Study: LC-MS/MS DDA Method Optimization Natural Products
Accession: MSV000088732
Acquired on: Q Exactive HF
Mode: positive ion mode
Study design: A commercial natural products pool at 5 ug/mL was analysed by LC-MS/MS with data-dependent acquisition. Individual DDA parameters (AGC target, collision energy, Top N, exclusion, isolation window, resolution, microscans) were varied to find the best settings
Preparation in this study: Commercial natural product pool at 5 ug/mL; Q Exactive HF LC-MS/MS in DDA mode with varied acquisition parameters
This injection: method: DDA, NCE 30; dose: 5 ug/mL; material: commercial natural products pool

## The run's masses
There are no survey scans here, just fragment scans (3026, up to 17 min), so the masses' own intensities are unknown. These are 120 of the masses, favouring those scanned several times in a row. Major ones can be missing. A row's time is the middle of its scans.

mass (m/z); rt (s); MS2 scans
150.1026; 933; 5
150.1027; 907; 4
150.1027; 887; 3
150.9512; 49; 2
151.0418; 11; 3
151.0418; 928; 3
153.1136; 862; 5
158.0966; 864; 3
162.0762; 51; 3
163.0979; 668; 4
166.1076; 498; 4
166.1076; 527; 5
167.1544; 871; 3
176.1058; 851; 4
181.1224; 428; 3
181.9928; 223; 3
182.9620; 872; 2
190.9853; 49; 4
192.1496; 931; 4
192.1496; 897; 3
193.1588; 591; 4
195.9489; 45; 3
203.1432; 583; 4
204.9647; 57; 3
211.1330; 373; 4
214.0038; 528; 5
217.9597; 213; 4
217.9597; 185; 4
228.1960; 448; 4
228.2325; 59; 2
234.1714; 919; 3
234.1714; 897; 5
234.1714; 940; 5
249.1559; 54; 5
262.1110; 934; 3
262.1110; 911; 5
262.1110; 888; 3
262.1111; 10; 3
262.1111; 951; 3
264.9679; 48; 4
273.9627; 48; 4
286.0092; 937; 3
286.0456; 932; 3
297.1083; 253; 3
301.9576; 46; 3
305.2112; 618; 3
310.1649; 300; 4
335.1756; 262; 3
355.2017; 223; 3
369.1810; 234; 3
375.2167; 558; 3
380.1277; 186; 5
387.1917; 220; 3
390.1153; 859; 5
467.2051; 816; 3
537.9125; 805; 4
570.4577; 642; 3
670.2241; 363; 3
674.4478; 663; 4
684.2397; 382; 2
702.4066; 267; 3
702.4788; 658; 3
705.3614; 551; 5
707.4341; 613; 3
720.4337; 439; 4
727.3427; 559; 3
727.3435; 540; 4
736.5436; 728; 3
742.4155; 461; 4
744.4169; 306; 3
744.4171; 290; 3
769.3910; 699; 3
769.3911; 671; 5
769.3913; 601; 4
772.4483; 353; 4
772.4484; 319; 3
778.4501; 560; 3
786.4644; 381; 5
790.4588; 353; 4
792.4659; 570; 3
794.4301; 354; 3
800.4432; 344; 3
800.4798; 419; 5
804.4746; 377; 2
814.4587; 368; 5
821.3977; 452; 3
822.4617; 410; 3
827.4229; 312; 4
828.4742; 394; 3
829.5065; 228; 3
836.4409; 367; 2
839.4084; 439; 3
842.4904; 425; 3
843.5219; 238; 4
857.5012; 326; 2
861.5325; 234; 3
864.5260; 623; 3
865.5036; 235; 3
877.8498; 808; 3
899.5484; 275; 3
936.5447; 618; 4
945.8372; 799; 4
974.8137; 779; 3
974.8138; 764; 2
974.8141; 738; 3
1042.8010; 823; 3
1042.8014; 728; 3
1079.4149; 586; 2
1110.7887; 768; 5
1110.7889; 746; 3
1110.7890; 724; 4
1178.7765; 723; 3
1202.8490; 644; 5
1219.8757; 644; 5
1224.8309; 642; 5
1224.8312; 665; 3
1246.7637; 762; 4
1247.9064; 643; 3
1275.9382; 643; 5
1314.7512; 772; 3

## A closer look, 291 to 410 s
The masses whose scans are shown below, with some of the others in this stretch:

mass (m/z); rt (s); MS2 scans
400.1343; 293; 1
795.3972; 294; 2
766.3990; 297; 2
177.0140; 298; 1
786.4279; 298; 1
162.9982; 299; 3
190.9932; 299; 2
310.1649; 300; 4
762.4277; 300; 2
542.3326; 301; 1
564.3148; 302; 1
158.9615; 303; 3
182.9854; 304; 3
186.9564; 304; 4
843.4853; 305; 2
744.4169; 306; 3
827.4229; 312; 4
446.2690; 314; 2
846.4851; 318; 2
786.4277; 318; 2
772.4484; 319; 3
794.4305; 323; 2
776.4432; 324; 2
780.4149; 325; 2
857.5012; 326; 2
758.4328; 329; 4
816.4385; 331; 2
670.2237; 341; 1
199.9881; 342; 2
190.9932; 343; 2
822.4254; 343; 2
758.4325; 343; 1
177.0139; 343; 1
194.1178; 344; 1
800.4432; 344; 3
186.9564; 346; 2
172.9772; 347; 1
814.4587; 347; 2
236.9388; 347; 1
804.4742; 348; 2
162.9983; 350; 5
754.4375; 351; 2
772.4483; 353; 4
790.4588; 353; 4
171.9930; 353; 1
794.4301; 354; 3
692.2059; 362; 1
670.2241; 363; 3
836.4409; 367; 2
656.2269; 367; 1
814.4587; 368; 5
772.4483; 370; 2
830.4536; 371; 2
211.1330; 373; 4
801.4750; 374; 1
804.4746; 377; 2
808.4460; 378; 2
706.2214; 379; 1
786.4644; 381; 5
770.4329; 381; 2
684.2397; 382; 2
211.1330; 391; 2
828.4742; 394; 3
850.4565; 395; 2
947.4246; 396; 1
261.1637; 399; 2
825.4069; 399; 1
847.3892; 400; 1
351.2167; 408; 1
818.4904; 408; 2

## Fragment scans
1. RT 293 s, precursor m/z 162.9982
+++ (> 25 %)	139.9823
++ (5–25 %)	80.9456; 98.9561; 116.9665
Likely inorganic or metal-containing ion.

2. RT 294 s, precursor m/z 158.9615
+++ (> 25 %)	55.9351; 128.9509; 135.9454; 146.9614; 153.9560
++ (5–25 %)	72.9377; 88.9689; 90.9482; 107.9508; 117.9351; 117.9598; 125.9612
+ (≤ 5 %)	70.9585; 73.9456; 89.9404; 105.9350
Likely salt cluster ion.

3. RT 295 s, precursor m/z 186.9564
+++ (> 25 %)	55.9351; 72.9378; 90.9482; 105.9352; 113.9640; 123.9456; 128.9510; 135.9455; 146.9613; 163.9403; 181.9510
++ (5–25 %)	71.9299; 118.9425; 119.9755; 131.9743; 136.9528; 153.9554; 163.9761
Likely inorganic or metal-containing ion.

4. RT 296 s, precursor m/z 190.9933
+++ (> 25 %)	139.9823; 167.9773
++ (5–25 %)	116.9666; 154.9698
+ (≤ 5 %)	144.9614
Likely inorganic or metal-containing ion.

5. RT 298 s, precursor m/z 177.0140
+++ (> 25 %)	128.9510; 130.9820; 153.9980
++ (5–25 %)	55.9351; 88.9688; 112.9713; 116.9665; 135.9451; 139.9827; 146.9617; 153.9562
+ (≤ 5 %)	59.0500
Likely inorganic or metal-containing ion.

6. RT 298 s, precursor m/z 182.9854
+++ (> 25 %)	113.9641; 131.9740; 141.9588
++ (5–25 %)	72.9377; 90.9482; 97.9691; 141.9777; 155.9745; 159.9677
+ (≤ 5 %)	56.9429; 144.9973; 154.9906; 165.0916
Likely inorganic or metal-containing ion.

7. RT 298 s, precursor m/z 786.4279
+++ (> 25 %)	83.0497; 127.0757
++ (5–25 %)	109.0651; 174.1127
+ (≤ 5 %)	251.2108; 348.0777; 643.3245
[M+H]+ of C39H63NO15; a weak lead is Leucomycin A8, COC1C(OC(C)=O)CC(=O)OC(C)CC=CC=CC(O)C(C)CC(CC=O)C1OC1OC(C)C(OC2CC(C)(O)C(OC(C)=O)C(C)O2)C(N(C)C)C1O or something close to it.
Chance of each structure for C39H63NO15 [M+H]+: Leucomycin A8, COC1C(OC(C)=O)CC(=O)OC(C)CC=CC=CC(O)C(C)CC(CC=O)C1OC1OC(C)C(OC2CC(C)(O)C(OC(C)=O)C(C)O2)C(N(C)C)C1O (0.09); COC1C(OC(C)=O)CC(=O)OC(C)CC=CC=CC(O)C(C)CC(CC=O)C1OC1OC(C)C(OC2CC(C)(OC(C)=O)C(O)C(C)O2)C(N(C)C)C1O (0.05); COC1C(OC(C)=O)CC(=O)OC(C)CC=CC=CC(OC(C)=O)C(C)CC(CC=O)C1OC1OC(C)C(OC2CC(C)(O)C(O)C(C)O2)C(N(C)C)C1O (0.03); COC1C(O)CC(=O)OC(C)CC=CC=CC(OC(C)=O)C(C)CC(CC=O)C1OC1OC(C)C(OC2CC(C)(O)C(OC(C)=O)C(C)O2)C(N(C)C)C1O (0.03); other (0.80)
Peak formulas, by exact mass: 83.0497 = C5H7O+; 109.0651 = C7H9O+; 127.0757 = C7H11O2+; 174.1127 = C8H16NO3+; 348.0777 = C9H18NO13+

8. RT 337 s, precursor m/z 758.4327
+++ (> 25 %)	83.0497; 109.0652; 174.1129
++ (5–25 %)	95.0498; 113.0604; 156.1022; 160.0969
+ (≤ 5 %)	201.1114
[M+H]+ of C38H63NO14; best candidate, uncertain: Leucomycin A7, CCC(=O)OC1C(C)OC(OC2C(C)OC(OC3C(CC=O)CC(C)C(O)C=CC=CCC(C)OC(=O)CC(O)C3OC)C(O)C2N(C)C)CC1(C)O.
Chance of each structure for C38H63NO14 [M+H]+: Leucomycin A7, CCC(=O)OC1C(C)OC(OC2C(C)OC(OC3C(CC=O)CC(C)C(O)C=CC=CCC(C)OC(=O)CC(O)C3OC)C(O)C2N(C)C)CC1(C)O (0.67); other (0.33)
Peak formulas, by exact mass: 83.0497 = C5H7O+; 95.0498 = C6H7O+; 109.0652 = C7H9O+; 113.0604 = C6H9O2+; 156.1022 = C8H14NO2+; 160.0969 = C7H14NO3+; 174.1129 = C8H16NO3+; 201.1114 = C10H17O4+

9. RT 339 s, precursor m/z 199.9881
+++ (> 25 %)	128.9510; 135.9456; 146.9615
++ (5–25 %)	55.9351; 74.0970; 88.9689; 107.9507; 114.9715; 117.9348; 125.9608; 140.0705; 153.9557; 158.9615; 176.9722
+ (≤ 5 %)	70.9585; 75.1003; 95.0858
Likely inorganic or metal-containing ion.

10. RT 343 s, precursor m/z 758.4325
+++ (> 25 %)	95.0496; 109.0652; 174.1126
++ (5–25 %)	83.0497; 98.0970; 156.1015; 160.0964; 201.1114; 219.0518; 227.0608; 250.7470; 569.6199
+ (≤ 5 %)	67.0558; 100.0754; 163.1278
[M+H]+ of C38H63NO14; best candidate, uncertain: Leucomycin A7, CCC(=O)OC1C(C)OC(OC2C(C)OC(OC3C(CC=O)CC(C)C(O)C=CC=CCC(C)OC(=O)CC(O)C3OC)C(O)C2N(C)C)CC1(C)O.
Chance of each structure for C38H63NO14 [M+H]+: Leucomycin A7, CCC(=O)OC1C(C)OC(OC2C(C)OC(OC3C(CC=O)CC(C)C(O)C=CC=CCC(C)OC(=O)CC(O)C3OC)C(O)C2N(C)C)CC1(C)O (0.52); CCC(=O)OC1CC(=O)OC(C)CC=CC=CC(O)C(C)CC(CC=O)C(OC2OC(C)C(OC3CC(C)(O)C(O)C(C)O3)C(N(C)C)C2O)C1OC (0.05); other (0.43)
Peak formulas, by exact mass: 83.0497 = C5H7O+; 95.0496 = C6H7O+; 98.0970 = C6H12N+; 100.0754 = C5H10NO+; 109.0652 = C7H9O+; 156.1015 = C8H14NO2+; 160.0964 = C7H14NO3+; 174.1126 = C8H16NO3+; 201.1114 = C10H17O4+

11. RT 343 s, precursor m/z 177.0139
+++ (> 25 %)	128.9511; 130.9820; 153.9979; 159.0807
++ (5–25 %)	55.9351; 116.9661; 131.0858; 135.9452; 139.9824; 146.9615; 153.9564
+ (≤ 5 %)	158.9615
Likely inorganic or metal-containing ion.

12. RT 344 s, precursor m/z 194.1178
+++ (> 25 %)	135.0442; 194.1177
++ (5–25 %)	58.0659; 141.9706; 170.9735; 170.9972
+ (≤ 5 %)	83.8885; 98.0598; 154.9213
[M]+ of C11H16NO2; best candidate, uncertain: (4-carboxyphenyl)methyl-trimethylazanium, C[N+](C)(C)Cc1ccc(C(=O)O)cc1.
Chance of each structure for C11H16NO2 [M]+: (4-carboxyphenyl)methyl-trimethylazanium, C[N+](C)(C)Cc1ccc(C(=O)O)cc1 (0.54); (3-carboxyphenyl)methyl-trimethylazanium, C[N+](C)(C)Cc1cccc(C(=O)O)c1 (0.06); other (0.40)
Peak formulas, by exact mass: 58.0659 = C3H8N+; 98.0598 = C5H8NO+ (C6H8O lost); 135.0442 = C8H7O2+ (C3H9N lost); 194.1177 = C11H16NO2+ (precursor)

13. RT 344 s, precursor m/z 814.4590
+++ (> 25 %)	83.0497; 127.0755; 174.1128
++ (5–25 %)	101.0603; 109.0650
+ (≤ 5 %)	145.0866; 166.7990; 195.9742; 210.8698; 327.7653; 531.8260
Likely midecamycin, CCC(=O)OC1CC(=O)OC(C)CC=CC=CC(O)C(C)CC(CC=O)C(OC2OC(C)C(OC3CC(C)(O)C(OC(=O)CC)C(C)O3)C(N(C)C)C2O)C1OC (C41H67NO15, [M+H]+). Likely class: Carboxylic acids and derivatives.
Chance of each structure for C41H67NO15 [M+H]+: midecamycin, CCC(=O)OC1CC(=O)OC(C)CC=CC=CC(O)C(C)CC(CC=O)C(OC2OC(C)C(OC3CC(C)(O)C(OC(=O)CC)C(C)O3)C(N(C)C)C2O)C1OC (0.89); other (0.11)
Peak formulas, by exact mass: 83.0497 = C5H7O+; 101.0603 = C5H9O2+; 109.0650 = C7H9O+; 127.0755 = C7H11O2+; 145.0866 = C7H13O3+; 174.1128 = C8H16NO3+

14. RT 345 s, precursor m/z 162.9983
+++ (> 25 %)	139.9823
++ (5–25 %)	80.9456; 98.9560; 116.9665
Likely inorganic or metal-containing ion.

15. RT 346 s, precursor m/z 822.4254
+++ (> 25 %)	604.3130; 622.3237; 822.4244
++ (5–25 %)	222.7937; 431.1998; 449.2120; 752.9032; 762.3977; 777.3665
[M+Na]+ of C40H65NO15; a weak lead is Leucomycin A6, CCC(=O)OC1C(C)OC(OC2C(C)OC(OC3C(CC=O)CC(C)C(O)C=CC=CCC(C)OC(=O)CC(OC(C)=O)C3OC)C(O)C2N(C)C)CC1(C)O or something close to it. Likely class: Carboxylic acids and derivatives. A better scan would help confirm this.
Chance of each structure for C40H65NO15 [M+Na]+: Leucomycin A6, CCC(=O)OC1C(C)OC(OC2C(C)OC(OC3C(CC=O)CC(C)C(O)C=CC=CCC(C)OC(=O)CC(OC(C)=O)C3OC)C(O)C2N(C)C)CC1(C)O (0.34); CCC(=O)OC1(C)CC(OC2C(C)OC(OC3C(CC=O)CC(C)C(O)C=CC=CCC(C)OC(=O)CC(OC(C)=O)C3OC)C(O)C2N(C)C)OC(C)C1O (0.07); other (0.59)
Peak formulas, by exact mass: 449.2120 = C31H29O3+; 604.3130 = C32H46NO10+; 622.3237 = C32H48NO11+; 777.3665 = C38H58NaO15+ (C2H7N lost); 822.4244 = C40H65NNaO15+ (precursor)

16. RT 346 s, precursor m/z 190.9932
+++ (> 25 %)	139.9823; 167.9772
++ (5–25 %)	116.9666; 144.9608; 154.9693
Likely inorganic or metal-containing ion.

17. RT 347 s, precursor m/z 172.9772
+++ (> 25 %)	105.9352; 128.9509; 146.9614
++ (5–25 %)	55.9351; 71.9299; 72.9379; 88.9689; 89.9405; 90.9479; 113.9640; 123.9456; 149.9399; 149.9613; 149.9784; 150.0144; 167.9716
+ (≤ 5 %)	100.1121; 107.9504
Likely inorganic or metal-containing ion.

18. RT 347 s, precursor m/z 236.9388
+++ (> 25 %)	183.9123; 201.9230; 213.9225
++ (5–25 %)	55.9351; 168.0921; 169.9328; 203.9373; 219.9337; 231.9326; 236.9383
Likely inorganic or metal-containing ion.

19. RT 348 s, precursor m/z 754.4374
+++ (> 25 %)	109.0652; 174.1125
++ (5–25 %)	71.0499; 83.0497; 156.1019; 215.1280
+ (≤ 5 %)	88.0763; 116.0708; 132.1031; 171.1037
C39H64NO13+; most likely C39H63NO13 as [M+H]+. No structure assigned.
Chance of each structure: Leucomycin A5, CCCC(=O)OC1C(C)OC(OC2C(C)OC(OC3C(CC=O)CC(C)C(O)C=CC=CCC(C)OC(=O)CC(O)C3OC)C(O)C2N(C)C)CC1(C)O as [M+H-H2O]+ (0.07); CCCC(=O)OC1C(C)OC(OC2C(C)OC(OC3C(CC=O)CC(C)=CC=CC=CCC(C)OC(=O)CC(O)C3OC)C(O)C2N(C)C)CC1(C)O as [M+H]+ (in silico) (0.05); other (0.88)
Peak formulas, by exact mass: 71.0499 = C4H7O+; 83.0497 = C5H7O+; 88.0763 = C4H10NO+; 109.0652 = C7H9O+; 116.0708 = C5H10NO2+; 156.1019 = C8H14NO2+; 174.1125 = C8H16NO3+; 215.1280 = C11H19O4+

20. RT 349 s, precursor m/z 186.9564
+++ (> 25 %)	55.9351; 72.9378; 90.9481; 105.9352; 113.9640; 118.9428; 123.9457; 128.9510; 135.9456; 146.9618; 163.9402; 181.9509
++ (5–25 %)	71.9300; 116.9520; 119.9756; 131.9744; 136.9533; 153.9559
Likely inorganic or metal-containing ion.

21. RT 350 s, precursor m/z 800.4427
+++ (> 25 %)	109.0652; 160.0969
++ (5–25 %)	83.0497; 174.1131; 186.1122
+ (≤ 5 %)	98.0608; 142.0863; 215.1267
Comes out with scan 15, and together they fit one molecule, C40H65NO15, as [M+Na]+ there and [M+H]+ here. Going by this scan only: [M+H]+ of C40H65NO15; a weak lead is CCC(=O)OC1CC(=O)OC(C)CC=CC=CC(O)C(C)CC(CC=O)C(OC2OC(C)C(OC3CC(C)(O)C(OC(C)=O)C(C)O3)C(N(C)C)C2O)C1OC or something close to it. Likely class: Carboxylic acids and derivatives.
Peak formulas, by exact mass: 83.0497 = C5H7O+; 98.0608 = C5H8NO+; 109.0652 = C7H9O+; 142.0863 = C7H12NO2+; 160.0969 = C7H14NO3+; 174.1131 = C8H16NO3+; 186.1122 = C9H16NO3+

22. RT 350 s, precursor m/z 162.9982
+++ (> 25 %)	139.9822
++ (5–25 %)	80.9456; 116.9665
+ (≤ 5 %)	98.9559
Likely inorganic or metal-containing ion.

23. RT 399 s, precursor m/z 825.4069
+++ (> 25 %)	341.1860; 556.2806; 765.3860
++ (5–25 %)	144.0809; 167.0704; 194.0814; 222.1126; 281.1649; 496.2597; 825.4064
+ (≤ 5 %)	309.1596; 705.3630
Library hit: O=CN1CCc2c([nH]c3ccccc23)C(C(=O)OC)(c2cc3c(cc2OC)N(C)C2C(O)(C(=O)OC)C(OC(C)=O)C4(CC)C=CCN5CCC32C54)CC(CC(=O)CC)C1; C46H56N4O10; [M+H]+. Compound class: Alkaloids and derivatives / Plumeran-type alkaloids.
Peak formulas, by exact mass: 144.0809 = C10H10N+; 167.0704 = C9H11O3+; 194.0814 = C10H12NO3+; 222.1126 = C12H16NO3+; 281.1649 = C18H21N2O+; 309.1596 = C19H21N2O2+; 341.1860 = C20H25N2O3+; 496.2597 = C31H34N3O3+; 556.2806 = C33H38N3O5+; 705.3630 = C41H53O10+; 765.3860 = C44H53N4O8+ (C2H4O2 lost); 825.4064 = C46H57N4O10+ (precursor)

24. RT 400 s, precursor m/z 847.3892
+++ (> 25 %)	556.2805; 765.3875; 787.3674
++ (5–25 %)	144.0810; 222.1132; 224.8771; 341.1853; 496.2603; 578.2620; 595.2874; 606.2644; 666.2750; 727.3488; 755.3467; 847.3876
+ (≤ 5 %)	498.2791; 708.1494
Elutes with scan 23, and the two masses fit one molecule, C46H56N4O10, as [M+H]+ there and [M+Na]+ here. That would make the ion C46H56N4NaO10+.
Chance of each structure for C46H56N4O10 [M+Na]+: CCC(=O)CC1CN(C=O)CCc2c([nH]c3ccccc23)C(C(=O)OC)(c2cc3c(cc2OC)N(C)C2C(O)(C(=O)OC)C(OC(C)=O)C4(CC)C=CCN5CCC32C54)C1 (0.15); Vincristine, CCC1(O)CC2CN(CCc3c([nH]c4ccccc34)C(C(=O)OC)(c3cc4c(cc3OC)N(C=O)C3C(O)(C(=O)OC)C(OC(C)=O)C5(CC)C=CCN6CCC43C65)C2)C1 (0.12); CCC12C[N+]3([O-])Cc4c([nH]c5ccccc45)C(OC(C)=O)(c4cc5c(cc4OC)N(C)C4C(O)(C(=O)OC)C(OC(C)=O)C6(CC)C=CCN7CCC54C76)CC(CC1O2)C3 (0.07); CCC1(O)CC2CN(CCc3c([nH]c4ccccc34)C(C(=O)OC)(c3cc4c(cc3OC)N(C)C3C(O)(C(=O)OC)C(OC(C)=O)C5(CC)C=CCN6CCC43C65)C2)C1=O (0.06); CCC12C=CCN3CCC4(c5cc(C6(C(=O)OC)CC7CN(CCc8c6[nH]c6ccccc86)C(O)C6(CC)OC76)c(OC)cc5N(C)C4C(O)(C(=O)OC)C1OC(C)=O)C32 (0.05); other (0.55)
Peak formulas, by exact mass: 144.0810 = C10H10N+; 222.1132 = C12H16NO3+; 341.1853 = C20H25N2O3+; 556.2805 = C33H38N3O5+; 578.2620 = C33H37N3NaO5+; 595.2874 = C32H44NaO9+; 755.3467 = C45H47N4O7+; 765.3875 = C44H53N4O8+ (C2H3NaO2 lost); 787.3674 = C44H52N4NaO8+ (C2H4O2 lost); 847.3876 = C46H56N4NaO10+ (precursor)

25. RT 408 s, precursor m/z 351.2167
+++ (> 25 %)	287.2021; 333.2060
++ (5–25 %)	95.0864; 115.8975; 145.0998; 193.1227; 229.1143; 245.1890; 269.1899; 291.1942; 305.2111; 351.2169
C20H31O5+; most likely C20H30O5 as [M+H]+. No structure assigned.
Peak formulas, by exact mass: 95.0864 = C7H11+; 193.1227 = C12H17O2+; 269.1899 = C19H25O+; 305.2111 = C19H29O3+ (CH2O2 lost); 333.2060 = C20H29O4+ (H2O lost); 351.2169 = C20H31O5+ (precursor)

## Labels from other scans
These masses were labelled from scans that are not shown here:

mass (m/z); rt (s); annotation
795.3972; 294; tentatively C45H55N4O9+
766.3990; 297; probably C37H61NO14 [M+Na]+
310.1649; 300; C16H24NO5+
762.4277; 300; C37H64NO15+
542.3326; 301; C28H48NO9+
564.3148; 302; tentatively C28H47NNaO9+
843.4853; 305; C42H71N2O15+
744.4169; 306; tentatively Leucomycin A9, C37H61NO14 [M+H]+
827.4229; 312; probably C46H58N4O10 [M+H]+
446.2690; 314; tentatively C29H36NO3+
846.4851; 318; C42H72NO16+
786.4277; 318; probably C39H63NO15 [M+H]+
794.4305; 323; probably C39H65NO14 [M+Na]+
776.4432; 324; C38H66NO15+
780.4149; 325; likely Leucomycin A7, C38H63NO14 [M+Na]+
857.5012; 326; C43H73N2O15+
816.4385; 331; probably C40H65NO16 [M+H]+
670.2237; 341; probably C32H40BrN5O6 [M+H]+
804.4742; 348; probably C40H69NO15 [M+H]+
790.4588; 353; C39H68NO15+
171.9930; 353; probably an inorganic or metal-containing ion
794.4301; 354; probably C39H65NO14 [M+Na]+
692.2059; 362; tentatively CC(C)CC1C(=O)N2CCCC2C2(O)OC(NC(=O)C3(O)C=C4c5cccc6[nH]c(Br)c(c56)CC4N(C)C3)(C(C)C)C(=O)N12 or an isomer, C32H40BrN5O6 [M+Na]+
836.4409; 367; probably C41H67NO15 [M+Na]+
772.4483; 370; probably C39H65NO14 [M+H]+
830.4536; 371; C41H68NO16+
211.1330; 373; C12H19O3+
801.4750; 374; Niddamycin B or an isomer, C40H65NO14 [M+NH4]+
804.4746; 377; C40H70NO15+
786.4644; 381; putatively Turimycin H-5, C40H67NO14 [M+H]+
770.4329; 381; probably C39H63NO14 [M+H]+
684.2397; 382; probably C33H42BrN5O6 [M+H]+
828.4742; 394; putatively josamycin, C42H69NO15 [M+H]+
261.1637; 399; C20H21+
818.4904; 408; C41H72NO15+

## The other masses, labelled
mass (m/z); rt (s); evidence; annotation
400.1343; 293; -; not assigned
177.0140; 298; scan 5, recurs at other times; probably an inorganic or metal-containing ion (perhaps background, or a peak's tail)
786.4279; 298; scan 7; tentatively Leucomycin A8 or an isomer, C39H63NO15 [M+H]+
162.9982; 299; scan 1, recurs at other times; probably an inorganic or metal-containing ion (perhaps background, or a peak's tail)
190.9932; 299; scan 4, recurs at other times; probably an inorganic or metal-containing ion (perhaps background, or a peak's tail)
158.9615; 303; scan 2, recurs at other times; probably a salt cluster ion (perhaps background, or a peak's tail)
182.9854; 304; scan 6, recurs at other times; probably an inorganic or metal-containing ion (perhaps background, or a peak's tail)
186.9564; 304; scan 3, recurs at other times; probably an inorganic or metal-containing ion (perhaps background, or a peak's tail)
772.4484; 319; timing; probably [M+H]+ of the molecule that gives 794.4305 (C39H65NO14)
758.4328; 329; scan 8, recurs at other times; tentatively Leucomycin A7, C38H63NO14 [M+H]+ (perhaps background, or a peak's tail)
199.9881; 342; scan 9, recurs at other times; probably an inorganic or metal-containing ion (perhaps background, or a peak's tail)
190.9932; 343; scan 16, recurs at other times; probably an inorganic or metal-containing ion (perhaps background, or a peak's tail)
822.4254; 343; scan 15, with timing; tentatively Leucomycin A6 or an isomer, C40H65NO15 [M+Na]+, though it may just be [M+Na]+ of the molecule that gives 800.4432 (C40H65NO15)
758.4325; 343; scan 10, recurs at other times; tentatively Leucomycin A7, C38H63NO14 [M+H]+ (perhaps background, or a peak's tail)
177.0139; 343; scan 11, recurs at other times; probably an inorganic or metal-containing ion (perhaps background, or a peak's tail)
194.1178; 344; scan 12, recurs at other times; tentatively (4-carboxyphenyl)methyl-trimethylazanium, C11H16NO2 [M]+, usually a lab contaminant (perhaps background, or a peak's tail)
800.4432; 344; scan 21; tentatively CCC(=O)OC1CC(=O)OC(C)CC=CC=CC(O)C(C)CC(CC=O)C(OC2OC(C)C(OC3CC(C)(O)C(OC(C)=O)C(C)O3)C(N(C)C)C2O)C1OC or an isomer, C40H65NO15 [M+H]+
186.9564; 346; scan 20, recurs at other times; probably an inorganic or metal-containing ion (perhaps background, or a peak's tail)
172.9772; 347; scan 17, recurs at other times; probably an inorganic or metal-containing ion (perhaps background, or a peak's tail)
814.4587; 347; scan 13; likely midecamycin, C41H67NO15 [M+H]+
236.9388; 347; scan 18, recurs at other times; probably an inorganic or metal-containing ion (perhaps background, or a peak's tail)
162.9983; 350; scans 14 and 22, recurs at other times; probably an inorganic or metal-containing ion (perhaps background, or a peak's tail)
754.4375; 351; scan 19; probably C39H63NO13 [M+H]+
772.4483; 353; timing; probably [M+H]+ of the molecule that gives 794.4301 (C39H65NO14)
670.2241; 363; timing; probably [M+H]+ of the molecule that gives 692.2059 (C32H40BrN5O6)
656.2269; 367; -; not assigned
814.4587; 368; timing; probably [M+H]+ of the molecule that gives 836.4409 (C41H67NO15)
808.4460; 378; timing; probably [M+Na]+ of the molecule that gives 786.4644 (putatively Turimycin H-5)
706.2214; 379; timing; probably [M+Na]+ of the molecule that gives 684.2397 (C33H42BrN5O6)
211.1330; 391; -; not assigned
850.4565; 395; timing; probably [M+Na]+ of the molecule that gives 828.4742 (putatively josamycin)
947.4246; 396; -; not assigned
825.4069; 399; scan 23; putatively CCC(=O)CC1CN(C=O)CCc2c([nH]c3ccccc23)C(C(=O)OC)(c2cc3c(cc2OC)N(C)C2C(O)(C(=O)OC)C(OC(C)=O)C4(CC)C=CCN5CCC32C54)C1, C46H56N4O10 [M+H]+
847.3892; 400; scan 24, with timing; probably [M+Na]+ of the molecule that gives 825.4069 (C46H56N4O10)
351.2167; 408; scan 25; probably C20H30O5 [M+H]+

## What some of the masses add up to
- At 323 s, 2 masses probably come from one molecule, C39H65NO14: 794.4305 [M+Na]+ and 772.4484 [M+H]+.
- At 354 s, 2 masses probably come from one molecule, C39H65NO14: 794.4301 [M+Na]+ and 772.4483 [M+H]+.
- At 362 s, 2 masses probably come from one molecule, tentatively CC(C)CC1C(=O)N2CCCC2C2(O)OC(NC(=O)C3(O)C=C4c5cccc6[nH]c(Br)c(c56)CC4N(C)C3)(C(C)C)C(=O)N12 or an isomer (C32H40BrN5O6): 692.2059 [M+Na]+ and 670.2241 [M+H]+.
- At 367 s, 2 masses probably come from one molecule, C41H67NO15: 836.4409 [M+Na]+ and 814.4587 [M+H]+.
- At 381 s, 2 masses probably come from one molecule, putatively Turimycin H-5 (C40H67NO14): 786.4644 [M+H]+ and 808.4460 [M+Na]+.
- At 382 s, 2 masses probably come from one molecule, C33H42BrN5O6: 684.2397 [M+H]+ and 706.2214 [M+Na]+.
- At 394 s, 2 masses probably come from one molecule, putatively josamycin (C42H69NO15): 828.4742 [M+H]+ and 850.4565 [M+Na]+.
- At 399 s, 2 masses probably come from one molecule, putatively CCC(=O)CC1CN(C=O)CCc2c([nH]c3ccccc23)C(C(=O)OC)(c2cc3c(cc2OC)N(C)C2C(O)(C(=O)OC)C(OC(C)=O)C4(CC)C=CCN5CCC32C54)C1 (C46H56N4O10): 825.4069 [M+H]+ and 847.3892 [M+Na]+.